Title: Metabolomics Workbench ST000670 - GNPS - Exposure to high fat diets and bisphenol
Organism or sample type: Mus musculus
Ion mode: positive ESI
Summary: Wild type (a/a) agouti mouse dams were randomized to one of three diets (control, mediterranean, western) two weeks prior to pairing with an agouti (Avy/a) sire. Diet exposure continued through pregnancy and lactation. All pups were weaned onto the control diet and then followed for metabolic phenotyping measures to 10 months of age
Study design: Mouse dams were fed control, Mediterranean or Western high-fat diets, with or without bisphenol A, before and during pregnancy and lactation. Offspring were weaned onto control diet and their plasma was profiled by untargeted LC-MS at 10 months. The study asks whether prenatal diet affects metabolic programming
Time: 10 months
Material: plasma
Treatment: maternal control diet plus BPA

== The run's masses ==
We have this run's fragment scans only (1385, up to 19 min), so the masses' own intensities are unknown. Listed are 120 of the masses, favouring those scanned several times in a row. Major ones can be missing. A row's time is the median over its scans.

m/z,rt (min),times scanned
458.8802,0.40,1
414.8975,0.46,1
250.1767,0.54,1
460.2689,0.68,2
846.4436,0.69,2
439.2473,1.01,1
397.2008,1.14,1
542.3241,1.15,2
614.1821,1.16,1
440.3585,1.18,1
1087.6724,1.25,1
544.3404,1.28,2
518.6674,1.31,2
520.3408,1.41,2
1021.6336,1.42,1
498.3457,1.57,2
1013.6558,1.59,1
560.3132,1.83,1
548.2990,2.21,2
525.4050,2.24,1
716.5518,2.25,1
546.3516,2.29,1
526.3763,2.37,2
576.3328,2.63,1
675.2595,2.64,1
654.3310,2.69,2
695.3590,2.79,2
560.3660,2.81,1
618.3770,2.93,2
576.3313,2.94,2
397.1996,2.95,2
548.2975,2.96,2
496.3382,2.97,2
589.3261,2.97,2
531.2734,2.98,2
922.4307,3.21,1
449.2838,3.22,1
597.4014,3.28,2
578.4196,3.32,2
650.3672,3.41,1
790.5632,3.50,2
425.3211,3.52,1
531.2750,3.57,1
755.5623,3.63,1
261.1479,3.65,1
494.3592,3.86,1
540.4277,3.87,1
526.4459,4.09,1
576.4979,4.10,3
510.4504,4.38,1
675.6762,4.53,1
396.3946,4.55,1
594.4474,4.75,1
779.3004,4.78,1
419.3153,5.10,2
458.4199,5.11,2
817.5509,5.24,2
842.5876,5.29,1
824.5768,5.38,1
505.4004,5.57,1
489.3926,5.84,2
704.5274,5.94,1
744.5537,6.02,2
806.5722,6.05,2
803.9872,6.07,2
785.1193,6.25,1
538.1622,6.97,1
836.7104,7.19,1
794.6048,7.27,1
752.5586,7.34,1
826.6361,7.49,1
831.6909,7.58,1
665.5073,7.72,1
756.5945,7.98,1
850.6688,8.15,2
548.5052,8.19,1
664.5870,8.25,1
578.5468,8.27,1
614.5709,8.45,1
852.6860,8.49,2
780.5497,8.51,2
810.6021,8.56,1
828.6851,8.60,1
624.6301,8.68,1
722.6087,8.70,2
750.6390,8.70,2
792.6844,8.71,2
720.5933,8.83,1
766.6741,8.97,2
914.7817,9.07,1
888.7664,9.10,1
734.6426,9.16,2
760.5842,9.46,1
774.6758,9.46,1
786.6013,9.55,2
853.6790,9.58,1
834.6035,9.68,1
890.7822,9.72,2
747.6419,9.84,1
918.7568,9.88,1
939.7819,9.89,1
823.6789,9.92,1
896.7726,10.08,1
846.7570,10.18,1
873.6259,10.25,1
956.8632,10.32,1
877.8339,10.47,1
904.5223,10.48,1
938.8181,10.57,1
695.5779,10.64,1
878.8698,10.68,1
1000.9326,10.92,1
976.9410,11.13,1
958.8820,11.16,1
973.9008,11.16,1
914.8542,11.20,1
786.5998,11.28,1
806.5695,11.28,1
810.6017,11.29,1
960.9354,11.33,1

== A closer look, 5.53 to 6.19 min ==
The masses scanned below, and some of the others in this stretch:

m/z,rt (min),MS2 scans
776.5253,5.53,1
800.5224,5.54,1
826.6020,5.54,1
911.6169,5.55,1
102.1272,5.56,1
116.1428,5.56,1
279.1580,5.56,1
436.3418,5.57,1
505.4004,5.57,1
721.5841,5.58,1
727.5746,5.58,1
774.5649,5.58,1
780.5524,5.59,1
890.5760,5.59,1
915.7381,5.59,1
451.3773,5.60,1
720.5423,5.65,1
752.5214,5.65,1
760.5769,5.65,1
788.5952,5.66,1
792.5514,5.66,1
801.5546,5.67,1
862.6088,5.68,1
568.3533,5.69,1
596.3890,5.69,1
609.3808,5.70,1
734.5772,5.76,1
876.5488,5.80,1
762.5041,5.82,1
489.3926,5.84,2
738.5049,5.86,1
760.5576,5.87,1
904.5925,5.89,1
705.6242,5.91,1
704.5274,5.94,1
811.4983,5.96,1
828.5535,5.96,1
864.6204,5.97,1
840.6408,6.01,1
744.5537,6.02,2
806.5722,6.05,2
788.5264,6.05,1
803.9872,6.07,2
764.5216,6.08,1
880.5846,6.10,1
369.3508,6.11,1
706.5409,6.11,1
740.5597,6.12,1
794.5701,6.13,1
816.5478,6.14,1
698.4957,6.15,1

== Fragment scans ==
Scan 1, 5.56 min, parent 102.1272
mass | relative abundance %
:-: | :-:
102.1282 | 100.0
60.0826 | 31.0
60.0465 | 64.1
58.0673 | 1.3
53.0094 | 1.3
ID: Ion formula probably C6H16N+.

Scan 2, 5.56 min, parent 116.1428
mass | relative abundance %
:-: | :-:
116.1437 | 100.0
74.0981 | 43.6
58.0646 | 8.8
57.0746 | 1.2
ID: Ion formula probably C7H18N+.

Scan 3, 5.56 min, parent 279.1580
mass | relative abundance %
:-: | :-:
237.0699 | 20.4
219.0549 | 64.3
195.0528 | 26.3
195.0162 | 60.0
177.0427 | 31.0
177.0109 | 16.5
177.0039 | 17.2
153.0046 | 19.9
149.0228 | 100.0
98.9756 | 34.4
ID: C16H23O4+; most likely C16H22O4 as [M+H]+. No structure assigned. Some main peaks are unassigned, so the spectrum may be mixed.

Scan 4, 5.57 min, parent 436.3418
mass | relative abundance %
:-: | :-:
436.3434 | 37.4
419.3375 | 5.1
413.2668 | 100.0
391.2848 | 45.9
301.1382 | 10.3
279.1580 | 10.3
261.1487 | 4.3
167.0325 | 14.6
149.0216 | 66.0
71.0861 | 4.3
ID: The ion is C26H46NO4+. This scan alone may not settle the call. Some main peaks are unassigned, so the spectrum may be mixed.

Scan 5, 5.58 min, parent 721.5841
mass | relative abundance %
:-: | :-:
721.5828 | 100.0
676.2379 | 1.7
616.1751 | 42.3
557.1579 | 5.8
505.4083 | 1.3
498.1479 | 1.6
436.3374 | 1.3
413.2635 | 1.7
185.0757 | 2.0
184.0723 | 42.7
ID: Ion formula probably C39H82N2O7P+. This scan alone may not settle the call.

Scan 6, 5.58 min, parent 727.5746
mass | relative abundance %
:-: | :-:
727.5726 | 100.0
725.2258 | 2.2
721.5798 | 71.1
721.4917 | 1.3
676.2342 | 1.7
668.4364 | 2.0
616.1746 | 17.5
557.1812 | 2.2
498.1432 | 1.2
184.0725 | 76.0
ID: Level 3: SM 36:3;O2 | C41H79N2O6P | [M+H]+.
Annotated peaks:
  184.0725: C5H15NO4P+
  727.5726: C41H80N2O6P+ (precursor)

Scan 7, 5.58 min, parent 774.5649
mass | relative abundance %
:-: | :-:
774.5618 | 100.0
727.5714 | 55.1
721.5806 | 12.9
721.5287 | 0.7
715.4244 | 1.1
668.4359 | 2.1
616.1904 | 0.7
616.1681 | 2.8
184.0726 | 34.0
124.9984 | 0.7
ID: Ion formula probably C42H81NO9P+.

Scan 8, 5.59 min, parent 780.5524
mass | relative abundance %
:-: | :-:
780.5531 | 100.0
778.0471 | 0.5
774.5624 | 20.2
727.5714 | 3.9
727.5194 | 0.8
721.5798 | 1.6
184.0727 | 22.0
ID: Level 3: PC 36:5 | C44H78NO8P | [M+H]+.
Annotated peaks:
  184.0727: C5H15NO4P+
  780.5531: C44H79NO8P+ (precursor)

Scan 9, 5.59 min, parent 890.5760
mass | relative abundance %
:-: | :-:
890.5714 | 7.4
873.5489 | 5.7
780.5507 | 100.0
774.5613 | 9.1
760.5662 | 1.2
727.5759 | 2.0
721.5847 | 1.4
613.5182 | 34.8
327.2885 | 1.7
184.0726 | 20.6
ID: The ion is C46H85NO13P+. Likely class: Glycerophospholipids.
Annotated peaks:
  184.0726: C5H15NO4P+
  613.5182: C40H69O4+
  774.5613: C42H81NO9P+ loss of C4H4O4
  873.5489: C46H82O13P+ loss of NH3
  890.5714: C46H85NO13P+ (precursor)

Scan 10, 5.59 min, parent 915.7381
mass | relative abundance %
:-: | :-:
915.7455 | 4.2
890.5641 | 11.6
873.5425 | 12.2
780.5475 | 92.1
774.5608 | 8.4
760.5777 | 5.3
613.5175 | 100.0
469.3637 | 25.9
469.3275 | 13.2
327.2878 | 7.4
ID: Ion formula probably C58H100NaO6+. This scan alone may not settle the call.
Possible structures for C29H50O3 [2M+Na]+ (probability):
  Tocopherylquinone, CC1=C(C)C(=O)C(CCC(C)(O)CCCC(C)CCCC(C)CCCC(C)C)=C(C)C1=O, p=0.29
  none of these, p=0.71
Annotated peaks:
  327.2878: C20H39O3+
  915.7455: C58H100NaO6+ (precursor)

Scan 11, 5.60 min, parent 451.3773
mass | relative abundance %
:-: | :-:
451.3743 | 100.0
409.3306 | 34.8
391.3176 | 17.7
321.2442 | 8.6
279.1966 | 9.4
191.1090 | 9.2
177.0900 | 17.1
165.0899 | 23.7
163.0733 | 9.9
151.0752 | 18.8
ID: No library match. Ranked ion formulas (unconfirmed): C28H51O4+ 0.52. The first would be C28H50O4 as [M+H]+. Assuming C28H51O4+: assigned ions: 409.3306 C25H45O4+, 391.3176 C25H43O3+, 321.2442 C20H33O3+, 279.1966 C17H27O3+, 177.0900 C11H13O2+, 165.0899 C10H13O2+, 151.0752 C9H11O2+. Losses from the precursor: C3H6 to 409.3306.

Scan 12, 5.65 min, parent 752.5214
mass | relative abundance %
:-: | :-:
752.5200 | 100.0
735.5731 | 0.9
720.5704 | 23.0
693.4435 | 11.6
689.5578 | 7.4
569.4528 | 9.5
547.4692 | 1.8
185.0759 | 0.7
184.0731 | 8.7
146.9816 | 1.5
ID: Ion formula probably C40H76NNaO8P+. This scan alone may not settle the call.

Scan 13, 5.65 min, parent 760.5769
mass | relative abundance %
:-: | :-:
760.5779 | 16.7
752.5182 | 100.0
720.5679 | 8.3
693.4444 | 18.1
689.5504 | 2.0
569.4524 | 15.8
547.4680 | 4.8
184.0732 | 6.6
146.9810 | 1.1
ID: Ion formula probably C42H81NO8P+. The selected precursor is its M+2 isotope peak.

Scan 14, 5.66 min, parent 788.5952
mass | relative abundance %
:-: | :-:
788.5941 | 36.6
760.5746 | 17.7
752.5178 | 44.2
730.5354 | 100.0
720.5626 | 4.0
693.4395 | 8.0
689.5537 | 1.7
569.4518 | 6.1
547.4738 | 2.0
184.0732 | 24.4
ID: Ion formula probably C44H85NO8P+. The selected precursor is its M+2 isotope peak.

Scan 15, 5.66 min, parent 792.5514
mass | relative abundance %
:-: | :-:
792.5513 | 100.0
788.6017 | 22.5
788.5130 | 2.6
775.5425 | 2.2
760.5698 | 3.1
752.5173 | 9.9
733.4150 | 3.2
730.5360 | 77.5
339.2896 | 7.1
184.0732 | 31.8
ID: Ion formula probably C45H79NO8P+.

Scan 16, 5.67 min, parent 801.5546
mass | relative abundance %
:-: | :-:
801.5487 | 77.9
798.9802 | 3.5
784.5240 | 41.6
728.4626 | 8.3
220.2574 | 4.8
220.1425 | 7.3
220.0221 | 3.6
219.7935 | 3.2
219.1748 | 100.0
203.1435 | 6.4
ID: Tentatively Irganox 3114, CC(C)(C)c1cc(Cn2c(=O)n(Cc3cc(C(C)(C)C)c(O)c(C(C)(C)C)c3)c(=O)n(Cc3cc(C(C)(C)C)c(O)c(C(C)(C)C)c3)c2=O)cc(C(C)(C)C)c1O (C48H69N3O6, [M+NH4]+). Likely class: Benzene and substituted derivatives.
Possible structures for C48H69N3O6 [M+NH4]+ (probability):
  Irganox 3114, CC(C)(C)c1cc(Cn2c(=O)n(Cc3cc(C(C)(C)C)c(O)c(C(C)(C)C)c3)c(=O)n(Cc3cc(C(C)(C)C)c(O)c(C(C)(C)C)c3)c2=O)cc(C(C)(C)C)c1O, p=0.66
  none of these, p=0.34
Annotated peaks:
  203.1435: C14H19O+
  219.1748: C15H23O+
  728.4626: C44H62N3O6+ loss of C4H11N
  784.5240: C48H70N3O6+ loss of NH3
  801.5487: C48H73N4O6+ (precursor)

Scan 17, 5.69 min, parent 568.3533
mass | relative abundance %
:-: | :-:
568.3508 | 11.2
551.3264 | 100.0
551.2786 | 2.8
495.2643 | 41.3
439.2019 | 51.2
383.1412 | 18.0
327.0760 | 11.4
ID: C34H51NO4P+; most likely C34H47O4P as [M+NH4]+. No structure assigned.
Possible structures for C34H47O4P [M+NH4]+ (probability):
  bis(2,4-ditert-butylphenyl) phenyl phosphate, CC(C)(C)c1ccc(OP(=O)(Oc2ccccc2)Oc2ccc(C(C)(C)C)cc2C(C)(C)C)c(C(C)(C)C)c1, p=0.22
  CC(C)(C)c1ccc(OP(=O)(Oc2ccc(C(C)(C)C)cc2)Oc2ccc(C(C)(C)C)cc2C(C)(C)C)cc1 (in silico), p=0.12
  none of these, p=0.66
Annotated peaks:
  327.0760: C18H16O4P+
  383.1412: C22H24O4P+ loss of C12H27N
  439.2019: C26H32O4P+ loss of C8H19N
  495.2643: C30H40O4P+ loss of C4H11N
  551.3264: C34H48O4P+ loss of NH3
  568.3508: C34H51NO4P+ (precursor)

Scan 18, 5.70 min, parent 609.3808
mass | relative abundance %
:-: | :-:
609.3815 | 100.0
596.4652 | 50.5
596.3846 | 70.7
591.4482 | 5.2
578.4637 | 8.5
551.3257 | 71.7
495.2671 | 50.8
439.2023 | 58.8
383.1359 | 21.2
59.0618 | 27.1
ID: Ion formula probably C36H54N2O4P+. Another ion of the same compound would help confirm this.
Annotated peaks:
  439.2023: C26H32O4P+ loss of C10H22N2
  495.2671: C30H40O4P+ loss of C6H14N2
  551.3257: C34H48O4P+ loss of C2H6N2
  609.3815: C36H54N2O4P+ (precursor)

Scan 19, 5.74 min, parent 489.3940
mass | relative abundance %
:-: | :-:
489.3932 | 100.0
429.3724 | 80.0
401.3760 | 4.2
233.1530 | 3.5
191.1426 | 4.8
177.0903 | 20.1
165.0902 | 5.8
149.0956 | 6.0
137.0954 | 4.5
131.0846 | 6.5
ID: The ion is C31H53O4+.
Annotated peaks:
  131.0846: C10H11+
  137.0954: C9H13O+
  149.0956: C10H13O+
  165.0902: C10H13O2+
  177.0903: C11H13O2+
  191.1426: C13H19O+
  233.1530: C15H21O2+
  401.3760: C28H49O+ loss of C3H4O3
  429.3724: C29H49O2+ loss of C2H4O2
  489.3932: C31H53O4+ (precursor)

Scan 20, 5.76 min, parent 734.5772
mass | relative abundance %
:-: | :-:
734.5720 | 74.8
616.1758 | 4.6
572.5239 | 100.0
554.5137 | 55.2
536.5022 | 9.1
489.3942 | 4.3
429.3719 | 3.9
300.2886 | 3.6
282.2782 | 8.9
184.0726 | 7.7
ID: C40H80NO10+; most likely C40H79NO10 as [M+H]+. No structure assigned. Likely class: Sphingolipids.
Annotated peaks:
  282.2782: C18H36NO+
  536.5022: C34H66NO3+ loss of C6H14O7
  554.5137: C34H68NO4+ loss of C6H12O6
  572.5239: C34H70NO5+ loss of C6H10O5
  734.5720: C40H80NO10+ (precursor)

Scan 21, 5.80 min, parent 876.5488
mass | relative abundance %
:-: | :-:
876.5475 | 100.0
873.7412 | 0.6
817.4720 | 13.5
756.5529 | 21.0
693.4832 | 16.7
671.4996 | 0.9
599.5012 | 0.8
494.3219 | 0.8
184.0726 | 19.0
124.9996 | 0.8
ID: Ion formula probably C50H80NNaO8P+. Likely class: Glycerophospholipids. This scan alone may not settle the call.
Annotated peaks:
  817.4720: C47H71NaO8P+ loss of C3H9N
  876.5475: C50H80NNaO8P+ (precursor)

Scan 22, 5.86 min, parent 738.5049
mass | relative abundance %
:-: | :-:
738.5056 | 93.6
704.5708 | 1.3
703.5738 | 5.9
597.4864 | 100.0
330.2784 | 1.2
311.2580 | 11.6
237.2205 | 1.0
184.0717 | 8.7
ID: The ion is C41H73NO8P+. Likely class: Glycerophospholipids.
Annotated peaks:
  311.2580: C19H35O3+
  597.4864: C39H65O4+ loss of C2H8NO4P
  738.5056: C41H73NO8P+ (precursor)

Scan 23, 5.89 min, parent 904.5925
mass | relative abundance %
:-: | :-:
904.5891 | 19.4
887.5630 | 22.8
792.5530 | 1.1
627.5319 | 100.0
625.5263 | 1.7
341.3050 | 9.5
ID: Level 3: PI 38:4 | C47H83O13P | [M+NH4]+. Sum composition; the individual chains are not resolved.
Annotated peaks:
  341.3050: C21H41O3+
  627.5319: C41H71O4+
  887.5630: C47H84O13P+ loss of NH3
  904.5891: C47H87NO13P+ (precursor)

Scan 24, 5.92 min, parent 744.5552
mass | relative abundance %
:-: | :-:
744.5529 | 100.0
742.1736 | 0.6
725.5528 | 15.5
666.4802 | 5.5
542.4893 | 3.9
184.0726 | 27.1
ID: The ion is C41H79NO8P+. Likely class: Glycerophospholipids.
Annotated peaks:
  184.0726: C5H15NO4P+
  666.4802: C38H69NO6P+
  744.5529: C41H79NO8P+ (precursor)

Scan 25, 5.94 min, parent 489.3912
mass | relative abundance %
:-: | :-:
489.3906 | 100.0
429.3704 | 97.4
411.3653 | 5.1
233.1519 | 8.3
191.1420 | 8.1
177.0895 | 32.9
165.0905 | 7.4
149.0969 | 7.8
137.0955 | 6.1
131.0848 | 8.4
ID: The ion is C31H53O4+.
Annotated peaks:
  131.0848: C10H11+
  137.0955: C9H13O+
  149.0969: C10H13O+
  165.0905: C10H13O2+
  177.0895: C11H13O2+
  191.1420: C13H19O+
  233.1519: C15H21O2+
  429.3704: C29H49O2+ loss of C2H4O2
  489.3906: C31H53O4+ (precursor)

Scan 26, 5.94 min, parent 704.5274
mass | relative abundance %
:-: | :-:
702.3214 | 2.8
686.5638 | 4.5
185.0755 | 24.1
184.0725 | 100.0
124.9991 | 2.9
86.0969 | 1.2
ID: [M+H]+ of PC 30:1, C38H74NO8P (rule-based lipid annotation).
Annotated peaks:
  184.0725: C5H15NO4P+

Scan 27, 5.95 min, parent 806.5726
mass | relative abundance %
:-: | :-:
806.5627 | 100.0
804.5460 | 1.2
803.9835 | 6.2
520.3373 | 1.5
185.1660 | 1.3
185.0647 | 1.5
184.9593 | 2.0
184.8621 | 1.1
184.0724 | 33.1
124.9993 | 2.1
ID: Fragments are those of a phosphatidylcholine. Mass fits PC 38:6, C46H80NO8P, as [M+H]+.
Annotated peaks:
  124.9993: C2H6O4P+
  184.0724: C5H15NO4P+
  520.3373: C26H51NO7P+
  806.5627: C46H81NO8P+ (precursor)

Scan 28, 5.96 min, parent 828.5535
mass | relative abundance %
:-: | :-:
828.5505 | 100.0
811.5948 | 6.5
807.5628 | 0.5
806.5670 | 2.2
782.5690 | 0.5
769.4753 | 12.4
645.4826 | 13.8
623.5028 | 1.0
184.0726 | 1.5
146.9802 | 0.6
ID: Comes out with scan 27, and together they fit one molecule, C46H80NO8P, as [M+H]+ there and [M+Na]+ here. That would make the ion C46H80NNaO8P+.
Annotated peaks:
  769.4753: C43H71NaO8P+ loss of C3H9N
  828.5505: C46H80NNaO8P+ (precursor)

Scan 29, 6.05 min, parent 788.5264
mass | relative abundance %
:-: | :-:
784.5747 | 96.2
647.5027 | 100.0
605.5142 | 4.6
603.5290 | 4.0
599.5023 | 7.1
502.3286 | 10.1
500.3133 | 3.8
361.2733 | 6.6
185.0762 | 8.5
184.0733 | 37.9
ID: The ion is C45H75NO8P+. Likely class: Glycerophospholipids. This scan alone may not settle the call.
Annotated peaks:
  184.0733: C5H15NO4P+
  361.2733: C23H37O3+
  502.3286: C26H49NO6P+
  599.5023: C39H67O4+ loss of C6H8NO4P
  605.5142: C38H69O5+ loss of C7H6NO3P
  647.5027: C43H67O4+ loss of C2H8NO4P

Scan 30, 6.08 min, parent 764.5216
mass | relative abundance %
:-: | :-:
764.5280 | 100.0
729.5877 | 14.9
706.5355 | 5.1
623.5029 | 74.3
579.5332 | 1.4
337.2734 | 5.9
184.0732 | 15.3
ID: The ion is C43H75NO8P+. Likely class: Glycerophospholipids.
Annotated peaks:
  184.0732: C5H15NO4P+
  337.2734: C21H37O3+
  623.5029: C41H67O4+ loss of C2H8NO4P
  764.5280: C43H75NO8P+ (precursor)

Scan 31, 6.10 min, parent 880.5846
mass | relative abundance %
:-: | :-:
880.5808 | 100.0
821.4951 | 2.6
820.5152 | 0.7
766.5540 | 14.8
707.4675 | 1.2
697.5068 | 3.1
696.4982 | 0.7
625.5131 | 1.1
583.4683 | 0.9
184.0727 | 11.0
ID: phosphatidylcholine; PC 44:11; C52H82NO8P; [M+H]+.
Annotated peaks:
  184.0727: C5H15NO4P+
  707.4675: C40H68O8P+ loss of C12H15N
  766.5540: C47H77NO5P+ loss of C5H6O3
  880.5808: C52H83NO8P+ (precursor)

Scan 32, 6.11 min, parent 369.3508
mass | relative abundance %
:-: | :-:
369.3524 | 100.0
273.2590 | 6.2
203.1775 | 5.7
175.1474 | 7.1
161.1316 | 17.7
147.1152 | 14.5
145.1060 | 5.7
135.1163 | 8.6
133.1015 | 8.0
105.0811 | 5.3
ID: C27H45+; most likely C27H48O2 as [M+H-2H2O]+. No structure assigned. Likely class: Steroids and steroid derivatives.
Possible structures for C27H48O2 [M+H-2H2O]+ (probability):
  5-beta-cholestan-3-beta,6-beta-diol, CC(C)CCCC(C)C1CCC2C3CC(O)C4CC(O)CCC4(C)C3CCC12C, p=0.13
  CC(C)CCCC(C)C1CCC2C3CCC4CC(O)CC(O)C4(C)C3CCC12C, p=0.06
  5beta-cholestane-3alpha,7alpha-diol, CC(C)CCCC(C)C1CCC2C3C(O)CC4CC(O)CCC4(C)C3CCC12C, p=0.05
  5alpha-Hydroxycholesterol, CC(C)CCCC(C)C1CCC2C3CCC4(O)CC(O)CCC4(C)C3CCC12C, p=0.05
  none of these, p=0.71
Annotated peaks:
  133.1015: C10H13+
  135.1163: C10H15+
  161.1316: C12H17+
  175.1474: C13H19+ loss of C14H26
  273.2590: C20H33+ loss of C7H12
  369.3524: C27H45+ (precursor)

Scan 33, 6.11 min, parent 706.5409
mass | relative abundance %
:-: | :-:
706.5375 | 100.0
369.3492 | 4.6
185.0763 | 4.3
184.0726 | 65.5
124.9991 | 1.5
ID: C38H77NO8P+; most likely C38H76NO8P as [M+H]+. No structure assigned.
Annotated peaks:
  184.0726: C5H15NO4P+
  369.3492: C27H45+
  706.5375: C38H77NO8P+ (precursor)

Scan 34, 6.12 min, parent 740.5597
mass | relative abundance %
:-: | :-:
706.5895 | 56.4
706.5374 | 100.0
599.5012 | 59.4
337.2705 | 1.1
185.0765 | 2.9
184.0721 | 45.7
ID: Ion formula probably C42H79NO7P+. This scan alone may not settle the call.

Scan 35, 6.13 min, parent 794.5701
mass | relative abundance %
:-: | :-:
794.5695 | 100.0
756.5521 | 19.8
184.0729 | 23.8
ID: C45H81NO8P+; most likely C45H80NO8P as [M+H]+. No structure assigned. This scan alone may not settle the call.
Annotated peaks:
  184.0729: C5H15NO4P+
  756.5521: C42H79NO8P+ loss of C3H2
  794.5695: C45H81NO8P+ (precursor)

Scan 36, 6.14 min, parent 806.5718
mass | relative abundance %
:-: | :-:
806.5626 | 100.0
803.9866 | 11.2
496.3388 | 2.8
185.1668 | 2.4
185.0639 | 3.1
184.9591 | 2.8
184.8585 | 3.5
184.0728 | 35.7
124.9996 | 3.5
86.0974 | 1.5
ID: Lipid: PC 38:6 (C46H80NO8P, [M+H]+).
Annotated peaks:
  86.0974: C5H12N+
  124.9996: C2H6O4P+
  184.0728: C5H15NO4P+
  806.5626: C46H81NO8P+ (precursor)

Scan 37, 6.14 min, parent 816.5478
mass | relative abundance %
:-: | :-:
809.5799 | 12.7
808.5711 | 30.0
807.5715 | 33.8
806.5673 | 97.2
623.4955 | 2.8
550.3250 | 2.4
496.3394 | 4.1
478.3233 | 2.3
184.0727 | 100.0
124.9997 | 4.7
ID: Elutes with scan 35, and the two masses fit one molecule, C45H80NO8P, as [M+H]+ there and [M+Na]+ here. So this ion is probably C45H80NNaO8P+.

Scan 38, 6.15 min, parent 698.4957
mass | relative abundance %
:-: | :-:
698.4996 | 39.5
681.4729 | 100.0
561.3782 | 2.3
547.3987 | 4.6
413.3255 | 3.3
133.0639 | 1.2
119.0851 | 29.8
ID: Ion formula probably C42H68NO7+.
Possible structures for C42H64O7 [M+NH4]+ (probability):
  CCCCCCCCCCCCCCCCCC(=O)OCC(O)C1OC(c2ccc(C)c(C)c2)OC2COC(c3ccc(C)c(C)c3)OC21, p=0.14
  none of these, p=0.86
Annotated peaks:
  119.0851: C9H11+
  547.3987: C33H55O6+ loss of C9H13NO
  681.4729: C42H65O7+ loss of NH3
  698.4996: C42H68NO7+ (precursor)

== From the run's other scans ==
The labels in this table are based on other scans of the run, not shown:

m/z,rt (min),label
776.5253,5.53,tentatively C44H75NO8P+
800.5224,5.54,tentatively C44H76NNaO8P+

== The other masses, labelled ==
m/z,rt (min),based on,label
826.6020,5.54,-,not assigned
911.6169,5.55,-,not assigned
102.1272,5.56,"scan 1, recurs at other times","tentatively C6H16N+ (perhaps background, or a peak's tail)"
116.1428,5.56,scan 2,tentatively C7H18N+
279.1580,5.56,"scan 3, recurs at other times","probably C16H22O4 [M+H]+ (the spectrum may be mixed) (perhaps background, or a peak's tail)"
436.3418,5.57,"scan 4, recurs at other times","probably C26H46NO4+ (the spectrum may be mixed) (perhaps background, or a peak's tail)"
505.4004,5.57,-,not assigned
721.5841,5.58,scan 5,tentatively C39H82N2O7P+
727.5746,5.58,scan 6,"SM 36:3;O2, C41H79N2O6P [M+H]+"
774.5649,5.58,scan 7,tentatively C42H81NO9P+
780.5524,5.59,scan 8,"PC 36:5, C44H78NO8P [M+H]+"
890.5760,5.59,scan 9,C46H85NO13P+
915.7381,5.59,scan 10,tentatively C58H100NaO6+
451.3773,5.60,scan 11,not assigned
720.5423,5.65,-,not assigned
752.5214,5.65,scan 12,tentatively C40H76NNaO8P+
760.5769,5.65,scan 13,perhaps an isotope peak of C42H81NO8P+
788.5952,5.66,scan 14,perhaps an isotope peak of C44H85NO8P+
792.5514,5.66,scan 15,tentatively C45H79NO8P+
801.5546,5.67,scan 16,"tentatively Irganox 3114, C48H69N3O6 [M+NH4]+, usually a lab contaminant"
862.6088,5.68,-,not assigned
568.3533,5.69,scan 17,probably C34H47O4P [M+NH4]+
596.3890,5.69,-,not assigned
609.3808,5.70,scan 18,tentatively C36H54N2O4P+
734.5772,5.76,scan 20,probably C40H79NO10 [M+H]+
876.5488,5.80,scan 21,tentatively C50H80NNaO8P+
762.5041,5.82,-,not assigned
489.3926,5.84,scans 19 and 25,C31H53O4+
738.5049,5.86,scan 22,C41H73NO8P+
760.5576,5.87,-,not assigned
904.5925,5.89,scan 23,"PI 38:4, C47H83O13P [M+NH4]+"
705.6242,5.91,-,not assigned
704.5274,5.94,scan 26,"PC 30:1, C38H74NO8P [M+H]+"
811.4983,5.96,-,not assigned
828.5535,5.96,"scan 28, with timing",probably [M+Na]+ of the molecule that gives 806.5722 (PC 38:6)
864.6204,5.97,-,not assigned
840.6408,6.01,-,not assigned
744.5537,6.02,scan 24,C41H79NO8P+
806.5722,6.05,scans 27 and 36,"PC 38:6, C46H80NO8P [M+H]+"
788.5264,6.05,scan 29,probably C45H75NO8P+
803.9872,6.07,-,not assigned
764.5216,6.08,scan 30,C43H75NO8P+
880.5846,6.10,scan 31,"PC 44:11, C52H82NO8P [M+H]+"
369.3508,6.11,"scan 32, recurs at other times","probably C27H48O2 [M+H-2H2O]+ (perhaps background, or a peak's tail)"
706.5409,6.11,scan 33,probably C38H76NO8P [M+H]+
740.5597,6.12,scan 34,tentatively C42H79NO7P+
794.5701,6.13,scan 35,probably C45H80NO8P [M+H]+
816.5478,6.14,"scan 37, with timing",probably [M+Na]+ of the molecule that gives 794.5701 (C45H80NO8P)
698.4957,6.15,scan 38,tentatively C42H68NO7+

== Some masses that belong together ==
- At 6.05 min, 2 masses probably come from one molecule, PC 38:6 (C46H80NO8P): 806.5722 [M+H]+ and 828.5535 [M+Na]+.
- At 6.13 min, 2 masses probably come from one molecule, C45H80NO8P: 794.5701 [M+H]+ and 816.5478 [M+Na]+.